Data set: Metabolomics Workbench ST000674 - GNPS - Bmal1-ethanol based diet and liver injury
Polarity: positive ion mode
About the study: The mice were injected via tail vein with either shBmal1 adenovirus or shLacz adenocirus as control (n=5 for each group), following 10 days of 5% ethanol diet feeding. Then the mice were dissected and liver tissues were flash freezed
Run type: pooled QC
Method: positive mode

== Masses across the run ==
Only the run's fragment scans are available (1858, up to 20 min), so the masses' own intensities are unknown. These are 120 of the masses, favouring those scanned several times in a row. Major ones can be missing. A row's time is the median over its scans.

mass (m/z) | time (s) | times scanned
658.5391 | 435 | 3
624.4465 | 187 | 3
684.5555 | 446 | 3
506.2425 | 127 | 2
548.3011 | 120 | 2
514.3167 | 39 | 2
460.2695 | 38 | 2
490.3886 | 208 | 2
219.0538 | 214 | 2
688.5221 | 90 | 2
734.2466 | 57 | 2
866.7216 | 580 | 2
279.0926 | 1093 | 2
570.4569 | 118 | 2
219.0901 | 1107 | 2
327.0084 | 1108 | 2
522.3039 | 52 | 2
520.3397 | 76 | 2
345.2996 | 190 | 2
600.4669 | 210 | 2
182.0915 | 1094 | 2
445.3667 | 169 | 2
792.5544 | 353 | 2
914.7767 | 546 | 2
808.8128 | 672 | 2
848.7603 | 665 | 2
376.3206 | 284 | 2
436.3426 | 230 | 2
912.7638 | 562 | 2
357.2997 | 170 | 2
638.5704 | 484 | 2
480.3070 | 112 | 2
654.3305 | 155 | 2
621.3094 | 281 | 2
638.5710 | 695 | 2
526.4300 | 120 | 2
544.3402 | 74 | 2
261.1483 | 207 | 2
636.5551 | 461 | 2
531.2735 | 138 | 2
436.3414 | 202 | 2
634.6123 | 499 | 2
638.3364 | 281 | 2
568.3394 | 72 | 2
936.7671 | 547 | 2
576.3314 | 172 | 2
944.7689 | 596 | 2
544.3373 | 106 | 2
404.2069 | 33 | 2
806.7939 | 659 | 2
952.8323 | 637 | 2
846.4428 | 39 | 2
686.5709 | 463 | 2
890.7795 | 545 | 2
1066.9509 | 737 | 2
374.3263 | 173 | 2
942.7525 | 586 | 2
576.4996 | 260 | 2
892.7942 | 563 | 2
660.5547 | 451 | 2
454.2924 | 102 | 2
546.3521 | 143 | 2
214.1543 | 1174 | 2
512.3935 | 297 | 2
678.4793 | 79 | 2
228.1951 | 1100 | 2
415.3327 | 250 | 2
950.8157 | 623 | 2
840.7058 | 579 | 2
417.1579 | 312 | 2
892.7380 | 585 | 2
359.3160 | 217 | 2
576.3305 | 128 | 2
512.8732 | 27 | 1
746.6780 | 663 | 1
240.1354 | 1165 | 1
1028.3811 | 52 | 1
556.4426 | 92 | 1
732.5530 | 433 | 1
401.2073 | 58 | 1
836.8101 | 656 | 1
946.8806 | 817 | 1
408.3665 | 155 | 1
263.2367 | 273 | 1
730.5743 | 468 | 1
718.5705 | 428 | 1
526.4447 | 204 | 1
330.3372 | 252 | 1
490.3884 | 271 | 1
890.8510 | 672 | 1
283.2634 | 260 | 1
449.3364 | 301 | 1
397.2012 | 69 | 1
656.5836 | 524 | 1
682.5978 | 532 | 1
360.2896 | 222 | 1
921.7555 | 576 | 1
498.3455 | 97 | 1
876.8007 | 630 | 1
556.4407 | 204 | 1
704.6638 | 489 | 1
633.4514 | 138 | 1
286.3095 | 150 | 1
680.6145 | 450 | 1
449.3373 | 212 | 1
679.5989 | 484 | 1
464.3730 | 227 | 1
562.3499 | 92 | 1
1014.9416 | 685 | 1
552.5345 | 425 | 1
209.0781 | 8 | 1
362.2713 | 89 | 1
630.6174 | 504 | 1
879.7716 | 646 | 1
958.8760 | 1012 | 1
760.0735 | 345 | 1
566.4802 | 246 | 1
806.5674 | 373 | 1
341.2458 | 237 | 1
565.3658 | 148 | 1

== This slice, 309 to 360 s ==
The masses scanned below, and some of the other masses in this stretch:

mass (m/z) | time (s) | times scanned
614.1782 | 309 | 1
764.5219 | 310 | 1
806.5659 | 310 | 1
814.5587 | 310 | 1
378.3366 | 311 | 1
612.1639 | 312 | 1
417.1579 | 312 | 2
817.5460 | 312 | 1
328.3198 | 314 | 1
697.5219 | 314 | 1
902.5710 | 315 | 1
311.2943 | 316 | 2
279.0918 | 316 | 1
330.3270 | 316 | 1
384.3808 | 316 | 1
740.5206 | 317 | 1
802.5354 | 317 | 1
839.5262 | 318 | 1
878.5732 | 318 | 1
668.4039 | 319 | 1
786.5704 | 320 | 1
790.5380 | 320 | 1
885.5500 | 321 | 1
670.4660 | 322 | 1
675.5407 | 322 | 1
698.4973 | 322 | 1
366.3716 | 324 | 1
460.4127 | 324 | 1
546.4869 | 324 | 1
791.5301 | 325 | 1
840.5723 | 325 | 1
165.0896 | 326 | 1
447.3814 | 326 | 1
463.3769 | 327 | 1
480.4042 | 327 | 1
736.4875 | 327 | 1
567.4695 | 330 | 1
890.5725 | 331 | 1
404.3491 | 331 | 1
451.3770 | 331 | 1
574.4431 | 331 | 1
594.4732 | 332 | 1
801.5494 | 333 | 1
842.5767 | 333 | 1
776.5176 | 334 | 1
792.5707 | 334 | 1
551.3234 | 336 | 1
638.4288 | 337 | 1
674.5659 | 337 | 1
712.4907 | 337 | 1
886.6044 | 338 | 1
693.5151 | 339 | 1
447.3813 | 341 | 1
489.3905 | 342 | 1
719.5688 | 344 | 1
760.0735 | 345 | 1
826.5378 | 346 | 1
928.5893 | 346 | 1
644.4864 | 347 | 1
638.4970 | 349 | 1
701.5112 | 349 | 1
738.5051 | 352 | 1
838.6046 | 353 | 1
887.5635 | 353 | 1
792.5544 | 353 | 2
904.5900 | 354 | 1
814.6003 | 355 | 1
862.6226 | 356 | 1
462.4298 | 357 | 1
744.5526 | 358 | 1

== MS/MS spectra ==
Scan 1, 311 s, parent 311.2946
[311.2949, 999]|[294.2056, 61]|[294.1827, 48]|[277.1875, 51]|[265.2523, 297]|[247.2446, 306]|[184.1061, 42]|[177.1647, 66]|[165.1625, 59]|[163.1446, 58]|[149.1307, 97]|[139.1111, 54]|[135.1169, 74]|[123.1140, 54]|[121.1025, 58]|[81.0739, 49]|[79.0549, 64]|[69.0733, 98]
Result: Composition C20H39O2+; not identified further.

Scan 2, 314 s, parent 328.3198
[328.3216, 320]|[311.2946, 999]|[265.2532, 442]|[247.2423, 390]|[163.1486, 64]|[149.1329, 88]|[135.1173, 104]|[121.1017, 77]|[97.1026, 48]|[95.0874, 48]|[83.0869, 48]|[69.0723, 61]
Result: Likely the lipid FA 18:1 ethyl ester (C20H38O2, [M+NH4]+). Estimated probability 0.72.
Peak formulas, by exact mass:
  328.3216 = C20H42NO2+ (precursor)
  311.2946 = C20H39O2+ (loss of NH3)
  265.2532 = C18H33O+
  247.2423 = C18H31+
  163.1486 = C12H19+
  149.1329 = C11H17+
  135.1173 = C10H15+
  121.1017 = C9H13+

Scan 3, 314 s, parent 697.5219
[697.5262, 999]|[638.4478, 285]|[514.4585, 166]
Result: Composition C37H75N2NaO6P+; not identified further.

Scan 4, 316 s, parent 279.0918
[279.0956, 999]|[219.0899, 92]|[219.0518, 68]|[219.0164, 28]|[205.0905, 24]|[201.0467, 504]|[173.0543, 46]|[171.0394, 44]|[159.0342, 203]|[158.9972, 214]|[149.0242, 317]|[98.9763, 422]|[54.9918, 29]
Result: [M+H]+ of C18H15OP: Triphenylphosphine oxide, O=P(c1ccccc1)(c1ccccc1)c1ccccc1, or an isomer much like it.

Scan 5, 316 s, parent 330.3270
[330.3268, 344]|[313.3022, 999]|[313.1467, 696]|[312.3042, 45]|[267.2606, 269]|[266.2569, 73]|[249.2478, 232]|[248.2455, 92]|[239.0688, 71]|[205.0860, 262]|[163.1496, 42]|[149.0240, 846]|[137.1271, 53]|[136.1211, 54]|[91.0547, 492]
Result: Ion formula probably C20H42NO2+. What was isolated is the M+2 isotope of that ion.

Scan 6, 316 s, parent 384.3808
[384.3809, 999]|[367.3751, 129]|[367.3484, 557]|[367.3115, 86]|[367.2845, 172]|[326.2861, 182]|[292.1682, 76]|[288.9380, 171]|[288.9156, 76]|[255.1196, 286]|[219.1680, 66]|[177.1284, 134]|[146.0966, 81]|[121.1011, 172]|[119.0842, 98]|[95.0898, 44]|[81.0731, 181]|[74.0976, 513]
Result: Small ions: 146.0966 C10H12N+, 121.1011 C9H13+. No confident formula. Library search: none.

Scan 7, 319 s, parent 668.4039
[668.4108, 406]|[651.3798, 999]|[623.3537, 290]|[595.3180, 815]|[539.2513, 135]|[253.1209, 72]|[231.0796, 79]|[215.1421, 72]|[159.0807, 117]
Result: Mass differences fit NH3 to 651.3798. Tentative formulas, best first: C42H55FN3OS+ 0.08. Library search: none.

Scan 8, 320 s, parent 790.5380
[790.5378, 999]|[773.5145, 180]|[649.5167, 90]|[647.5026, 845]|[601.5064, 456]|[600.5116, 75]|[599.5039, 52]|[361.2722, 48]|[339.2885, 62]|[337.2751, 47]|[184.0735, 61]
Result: Ion formula probably C45H77NO8P+. Estimated probability 0.64.
Peak formulas, by exact mass:
  790.5378 = C45H77NO8P+ (precursor)
  773.5145 = C45H74O8P+ (loss of NH3)
  600.5116 = C35H71NO4P+ (loss of C10H6O4)
  599.5039 = C39H67O4+ (loss of C6H10NO4P)
  339.2885 = C21H39O3+
  337.2751 = C21H37O3+
  184.0735 = C5H15NO4P+

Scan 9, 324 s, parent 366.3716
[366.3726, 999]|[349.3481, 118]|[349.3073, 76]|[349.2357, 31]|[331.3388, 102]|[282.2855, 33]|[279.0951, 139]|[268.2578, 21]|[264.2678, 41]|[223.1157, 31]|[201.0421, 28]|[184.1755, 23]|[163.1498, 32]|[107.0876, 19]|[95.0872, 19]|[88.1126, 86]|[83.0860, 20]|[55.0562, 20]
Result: Small ions: 88.1126 C5H14N+, 83.0860 C6H11+. No confident formula. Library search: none.

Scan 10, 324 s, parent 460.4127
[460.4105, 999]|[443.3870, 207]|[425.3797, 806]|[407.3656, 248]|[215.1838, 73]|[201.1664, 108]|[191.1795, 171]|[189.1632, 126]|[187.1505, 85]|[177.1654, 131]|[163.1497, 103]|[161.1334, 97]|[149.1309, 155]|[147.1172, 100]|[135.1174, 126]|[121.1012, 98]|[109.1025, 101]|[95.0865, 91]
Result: Mass differences fit NH3 to 443.3870. Small ions: 161.1334 C12H17+, 147.1172 C11H15+, 135.1174 C10H15+, 121.1012 C9H13+, 95.0865 C7H11+. No confident formula. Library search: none.

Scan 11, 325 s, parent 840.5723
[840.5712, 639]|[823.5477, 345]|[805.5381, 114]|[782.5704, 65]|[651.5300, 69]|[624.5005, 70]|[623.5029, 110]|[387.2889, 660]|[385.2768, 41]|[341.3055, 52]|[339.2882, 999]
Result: Mass differences fit NH3 to 823.5477, H2O + NH3 to 805.5381. No confident formula. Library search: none.

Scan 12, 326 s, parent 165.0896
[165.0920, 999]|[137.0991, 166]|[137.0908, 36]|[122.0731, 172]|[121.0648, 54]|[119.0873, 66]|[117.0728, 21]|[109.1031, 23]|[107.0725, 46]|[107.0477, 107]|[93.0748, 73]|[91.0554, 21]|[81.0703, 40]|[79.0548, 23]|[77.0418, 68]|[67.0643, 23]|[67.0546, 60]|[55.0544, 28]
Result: Small ions: 81.0703 C6H9+, 79.0548 C6H7+, 67.0546 C5H7+, 55.0544 C4H7+. No confident formula. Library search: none.

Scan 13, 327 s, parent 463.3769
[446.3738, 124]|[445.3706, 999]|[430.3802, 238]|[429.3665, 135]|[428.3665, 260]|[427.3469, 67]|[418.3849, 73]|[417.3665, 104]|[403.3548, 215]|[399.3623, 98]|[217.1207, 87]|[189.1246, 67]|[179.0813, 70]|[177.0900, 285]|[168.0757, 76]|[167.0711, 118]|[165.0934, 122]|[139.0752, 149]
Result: Tentative formulas, best first: C29H51O4+ 0.42. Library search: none.

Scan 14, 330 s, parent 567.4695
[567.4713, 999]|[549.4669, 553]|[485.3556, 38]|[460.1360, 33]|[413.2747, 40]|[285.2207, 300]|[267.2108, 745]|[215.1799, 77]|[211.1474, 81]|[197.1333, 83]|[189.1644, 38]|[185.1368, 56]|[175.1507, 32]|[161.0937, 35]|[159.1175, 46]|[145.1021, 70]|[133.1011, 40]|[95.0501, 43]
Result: Small ions: 159.1175 C12H15+, 145.1021 C11H13+, 133.1011 C10H13+, 95.0501 C6H7O+. No confident formula. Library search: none.

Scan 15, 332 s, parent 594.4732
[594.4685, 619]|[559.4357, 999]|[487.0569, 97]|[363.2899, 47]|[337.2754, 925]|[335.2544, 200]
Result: Tentative formulas, best first: C35H64NO6+ 0.79. If C35H64NO6+: peaks explained: 559.4357 C35H59O5+, 363.2899 C23H39O3+, 337.2754 C21H37O3+. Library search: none.

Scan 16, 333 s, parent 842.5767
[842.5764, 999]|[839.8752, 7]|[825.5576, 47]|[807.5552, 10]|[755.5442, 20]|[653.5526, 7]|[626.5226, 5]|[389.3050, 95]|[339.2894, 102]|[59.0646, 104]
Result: Ion formula probably C50H76N5O6+. Another ion of the same compound would help confirm this. Estimated probability 0.85.
Peak formulas, by exact mass:
  842.5764 = C50H76N5O6+ (precursor)
  825.5576 = C50H73N4O6+ (loss of NH3)
  626.5226 = C34H68N5O5+
  389.3050 = C25H41O3+
  339.2894 = C21H39O3+

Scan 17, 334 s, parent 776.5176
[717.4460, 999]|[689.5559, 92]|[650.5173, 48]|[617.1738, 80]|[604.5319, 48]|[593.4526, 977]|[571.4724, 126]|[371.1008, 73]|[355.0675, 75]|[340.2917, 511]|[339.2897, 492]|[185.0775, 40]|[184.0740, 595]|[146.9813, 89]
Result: Ion formula probably C44H75NO8P+. Estimated probability 0.81.
Peak formulas, by exact mass:
  650.5173 = C42H68NO4+ (loss of C2H7O4P)
  604.5319 = C38H70NO4+ (loss of C6H5O4P)
  593.4526 = C32H66O7P+ (loss of C12H9NO)
  571.4724 = C37H63O4+
  339.2897 = C21H39O3+
  184.0740 = C5H15NO4P+

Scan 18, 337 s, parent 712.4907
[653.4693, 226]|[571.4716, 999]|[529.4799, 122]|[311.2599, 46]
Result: phosphatidylethanolamine; PE 34:4; C39H70NO8P; [M+H]+.
Peak formulas, by exact mass:
  571.4716 = C37H63O4+ (loss of C2H8NO4P)
  311.2599 = C19H35O3+

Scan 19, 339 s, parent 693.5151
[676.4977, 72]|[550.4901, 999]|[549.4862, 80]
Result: Tentative formulas, best first: C36H74N2O8P+ 0.12. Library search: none.

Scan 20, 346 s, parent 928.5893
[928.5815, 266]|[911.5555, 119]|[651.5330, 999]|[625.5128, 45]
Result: Level 3: PI 40:6 | C49H83O13P | [M+NH4]+. Sum composition; the individual chains are not resolved.

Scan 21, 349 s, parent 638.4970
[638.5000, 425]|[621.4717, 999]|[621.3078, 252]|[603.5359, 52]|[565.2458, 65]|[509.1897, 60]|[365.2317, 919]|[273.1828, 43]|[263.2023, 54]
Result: Mass differences fit NH3 to 621.4717. Tentative formulas, best first: C35H69NNaO7+ 0.16. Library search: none.

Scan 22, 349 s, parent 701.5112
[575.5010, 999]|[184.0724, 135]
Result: Ion formula probably C39H74O8P+. A better scan would help confirm this.

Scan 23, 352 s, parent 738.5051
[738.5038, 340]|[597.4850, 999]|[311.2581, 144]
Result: Fragments are those of a phosphatidylethanolamine. Mass fits PE 36:5, C41H72NO8P, as [M+H]+.
Peak formulas, by exact mass:
  738.5038 = C41H73NO8P+ (precursor)
  311.2581 = C19H35O3+

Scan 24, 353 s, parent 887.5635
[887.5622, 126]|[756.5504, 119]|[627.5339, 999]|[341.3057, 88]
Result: C47H84O13P+; most likely C47H83O13P as [M+H]+. No structure assigned. Estimated probability 0.91. Likely class: Glycerophospholipids.
Peak formulas, by exact mass:
  887.5622 = C47H84O13P+ (precursor)
  627.5339 = C41H71O4+
  341.3057 = C21H41O3+

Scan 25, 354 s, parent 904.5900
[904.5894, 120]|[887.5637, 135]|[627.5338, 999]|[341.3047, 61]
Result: Elutes with scan 24, and together they fit one molecule, C47H83O13P, as [M+H]+ there and [M+NH4]+ here. The ion is then C47H87NO13P+.
Peak formulas, by exact mass:
  904.5894 = C47H87NO13P+ (precursor)
  887.5637 = C47H84O13P+ (loss of NH3)
  627.5338 = C41H71O4+
  341.3047 = C21H41O3+

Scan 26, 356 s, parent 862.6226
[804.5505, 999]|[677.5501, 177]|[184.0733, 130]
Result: Tentatively the lipid Hex2Cer 34:1;O2 (C46H87NO13, [M+H]+). A better scan would help confirm this. Estimated probability 0.60.
Peak formulas, by exact mass:
  804.5505 = C42H78NO13+ (loss of C4H10)

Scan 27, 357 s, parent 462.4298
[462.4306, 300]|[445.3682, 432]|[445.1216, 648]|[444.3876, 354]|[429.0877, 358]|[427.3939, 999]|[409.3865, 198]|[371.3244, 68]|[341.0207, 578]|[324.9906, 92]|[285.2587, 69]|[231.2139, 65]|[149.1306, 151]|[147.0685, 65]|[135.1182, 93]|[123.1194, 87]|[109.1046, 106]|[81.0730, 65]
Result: Mass differences fit H2O + NH3 to 427.3939. No confident formula. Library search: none.

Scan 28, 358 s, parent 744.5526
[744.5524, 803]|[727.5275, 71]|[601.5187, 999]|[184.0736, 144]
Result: Ion formula probably C41H79NO8P+. Estimated probability 0.82. Likely class: Glycerophospholipids.
Peak formulas, by exact mass:
  744.5524 = C41H79NO8P+ (precursor)
  727.5275 = C41H76O8P+ (loss of NH3)
  601.5187 = C39H69O4+
  184.0736 = C5H15NO4P+
Candidates for C41H75O8P [M+NH4]+, with the chance of each:
  CCCCCC=CCC=CCCCCCCCC(=O)OC(COC(=O)CCCCCCCC=CCCCCCCCC)COP(=O)(O)OCC, p=20%
  CCCCCC=CCC=CCC=CCCCCCCC(=O)OC(COC(=O)CCCCCCCCCCCCCCC)COP(=O)(O)OCC, p=5%
  none of these, p=75%

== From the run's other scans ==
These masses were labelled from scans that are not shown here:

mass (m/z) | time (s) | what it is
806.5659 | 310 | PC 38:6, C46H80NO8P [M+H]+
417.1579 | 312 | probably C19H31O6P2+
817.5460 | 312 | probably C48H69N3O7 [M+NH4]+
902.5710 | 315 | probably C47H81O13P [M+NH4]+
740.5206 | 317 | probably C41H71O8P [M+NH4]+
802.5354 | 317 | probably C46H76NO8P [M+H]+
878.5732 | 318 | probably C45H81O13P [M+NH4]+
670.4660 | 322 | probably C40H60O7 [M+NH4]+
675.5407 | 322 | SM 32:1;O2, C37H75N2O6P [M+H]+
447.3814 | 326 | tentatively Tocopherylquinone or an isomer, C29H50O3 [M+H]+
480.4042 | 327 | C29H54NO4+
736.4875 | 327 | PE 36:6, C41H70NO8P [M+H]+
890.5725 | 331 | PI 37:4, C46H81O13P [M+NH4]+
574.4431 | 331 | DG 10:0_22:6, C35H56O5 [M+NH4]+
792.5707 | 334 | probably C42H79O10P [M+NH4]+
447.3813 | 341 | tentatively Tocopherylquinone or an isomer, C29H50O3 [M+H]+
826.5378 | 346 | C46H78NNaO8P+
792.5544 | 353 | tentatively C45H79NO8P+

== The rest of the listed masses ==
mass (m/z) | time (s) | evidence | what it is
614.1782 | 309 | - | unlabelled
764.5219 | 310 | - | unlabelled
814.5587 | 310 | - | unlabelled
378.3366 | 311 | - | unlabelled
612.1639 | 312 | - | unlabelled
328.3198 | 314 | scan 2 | likely FA 18:1 ethyl ester, C20H38O2 [M+NH4]+
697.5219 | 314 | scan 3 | probably C37H75N2NaO6P+
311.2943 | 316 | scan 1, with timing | probably [M+H]+ of the molecule that gives 328.3198 (likely FA 18:1 ethyl ester)
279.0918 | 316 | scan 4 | likely Triphenylphosphine oxide or an isomer, C18H15OP [M+H]+, usually a lab contaminant
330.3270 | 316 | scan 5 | perhaps an isotope peak of C20H42NO2+
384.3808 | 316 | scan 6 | unlabelled
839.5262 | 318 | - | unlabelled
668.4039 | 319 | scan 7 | unlabelled
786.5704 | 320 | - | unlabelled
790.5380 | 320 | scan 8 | tentatively C45H77NO8P+
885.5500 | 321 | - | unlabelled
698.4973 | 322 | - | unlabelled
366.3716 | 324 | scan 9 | unlabelled
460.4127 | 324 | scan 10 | unlabelled
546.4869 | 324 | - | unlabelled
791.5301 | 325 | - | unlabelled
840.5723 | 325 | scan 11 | unlabelled
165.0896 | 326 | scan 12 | unlabelled
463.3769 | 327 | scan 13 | unlabelled
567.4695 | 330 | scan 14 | unlabelled
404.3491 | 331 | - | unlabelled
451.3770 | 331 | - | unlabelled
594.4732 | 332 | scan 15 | unlabelled
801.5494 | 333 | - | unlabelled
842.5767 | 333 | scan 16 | tentatively C50H76N5O6+
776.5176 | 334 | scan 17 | tentatively C44H75NO8P+
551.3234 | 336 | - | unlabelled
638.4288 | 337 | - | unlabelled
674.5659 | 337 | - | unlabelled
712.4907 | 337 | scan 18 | PE 34:4, C39H70NO8P [M+H]+
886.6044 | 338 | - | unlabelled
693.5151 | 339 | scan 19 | unlabelled
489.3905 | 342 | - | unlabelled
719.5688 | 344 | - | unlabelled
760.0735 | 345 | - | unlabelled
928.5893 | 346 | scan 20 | PI 40:6, C49H83O13P [M+NH4]+
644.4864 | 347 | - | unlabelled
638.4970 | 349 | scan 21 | unlabelled
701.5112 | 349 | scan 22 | tentatively C39H74O8P+
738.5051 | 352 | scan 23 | PE 36:5, C41H72NO8P [M+H]+
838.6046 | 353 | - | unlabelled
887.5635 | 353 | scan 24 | probably C47H83O13P [M+H]+
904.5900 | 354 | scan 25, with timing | probably [M+NH4]+ of the molecule that gives 887.5635 (C47H83O13P)
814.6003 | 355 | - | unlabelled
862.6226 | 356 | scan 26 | tentatively Hex2Cer 34:1;O2, C46H87NO13 [M+H]+
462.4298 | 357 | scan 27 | unlabelled
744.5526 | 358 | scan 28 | tentatively C41H79NO8P+

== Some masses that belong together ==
- At 314 s, 2 masses probably come from one molecule, likely FA 18:1 ethyl ester (C20H38O2): 328.3198 [M+NH4]+ and 311.2943 [M+H]+.
- At 353 s, 2 masses probably come from one molecule, C47H83O13P: 887.5635 [M+H]+ and 904.5900 [M+NH4]+.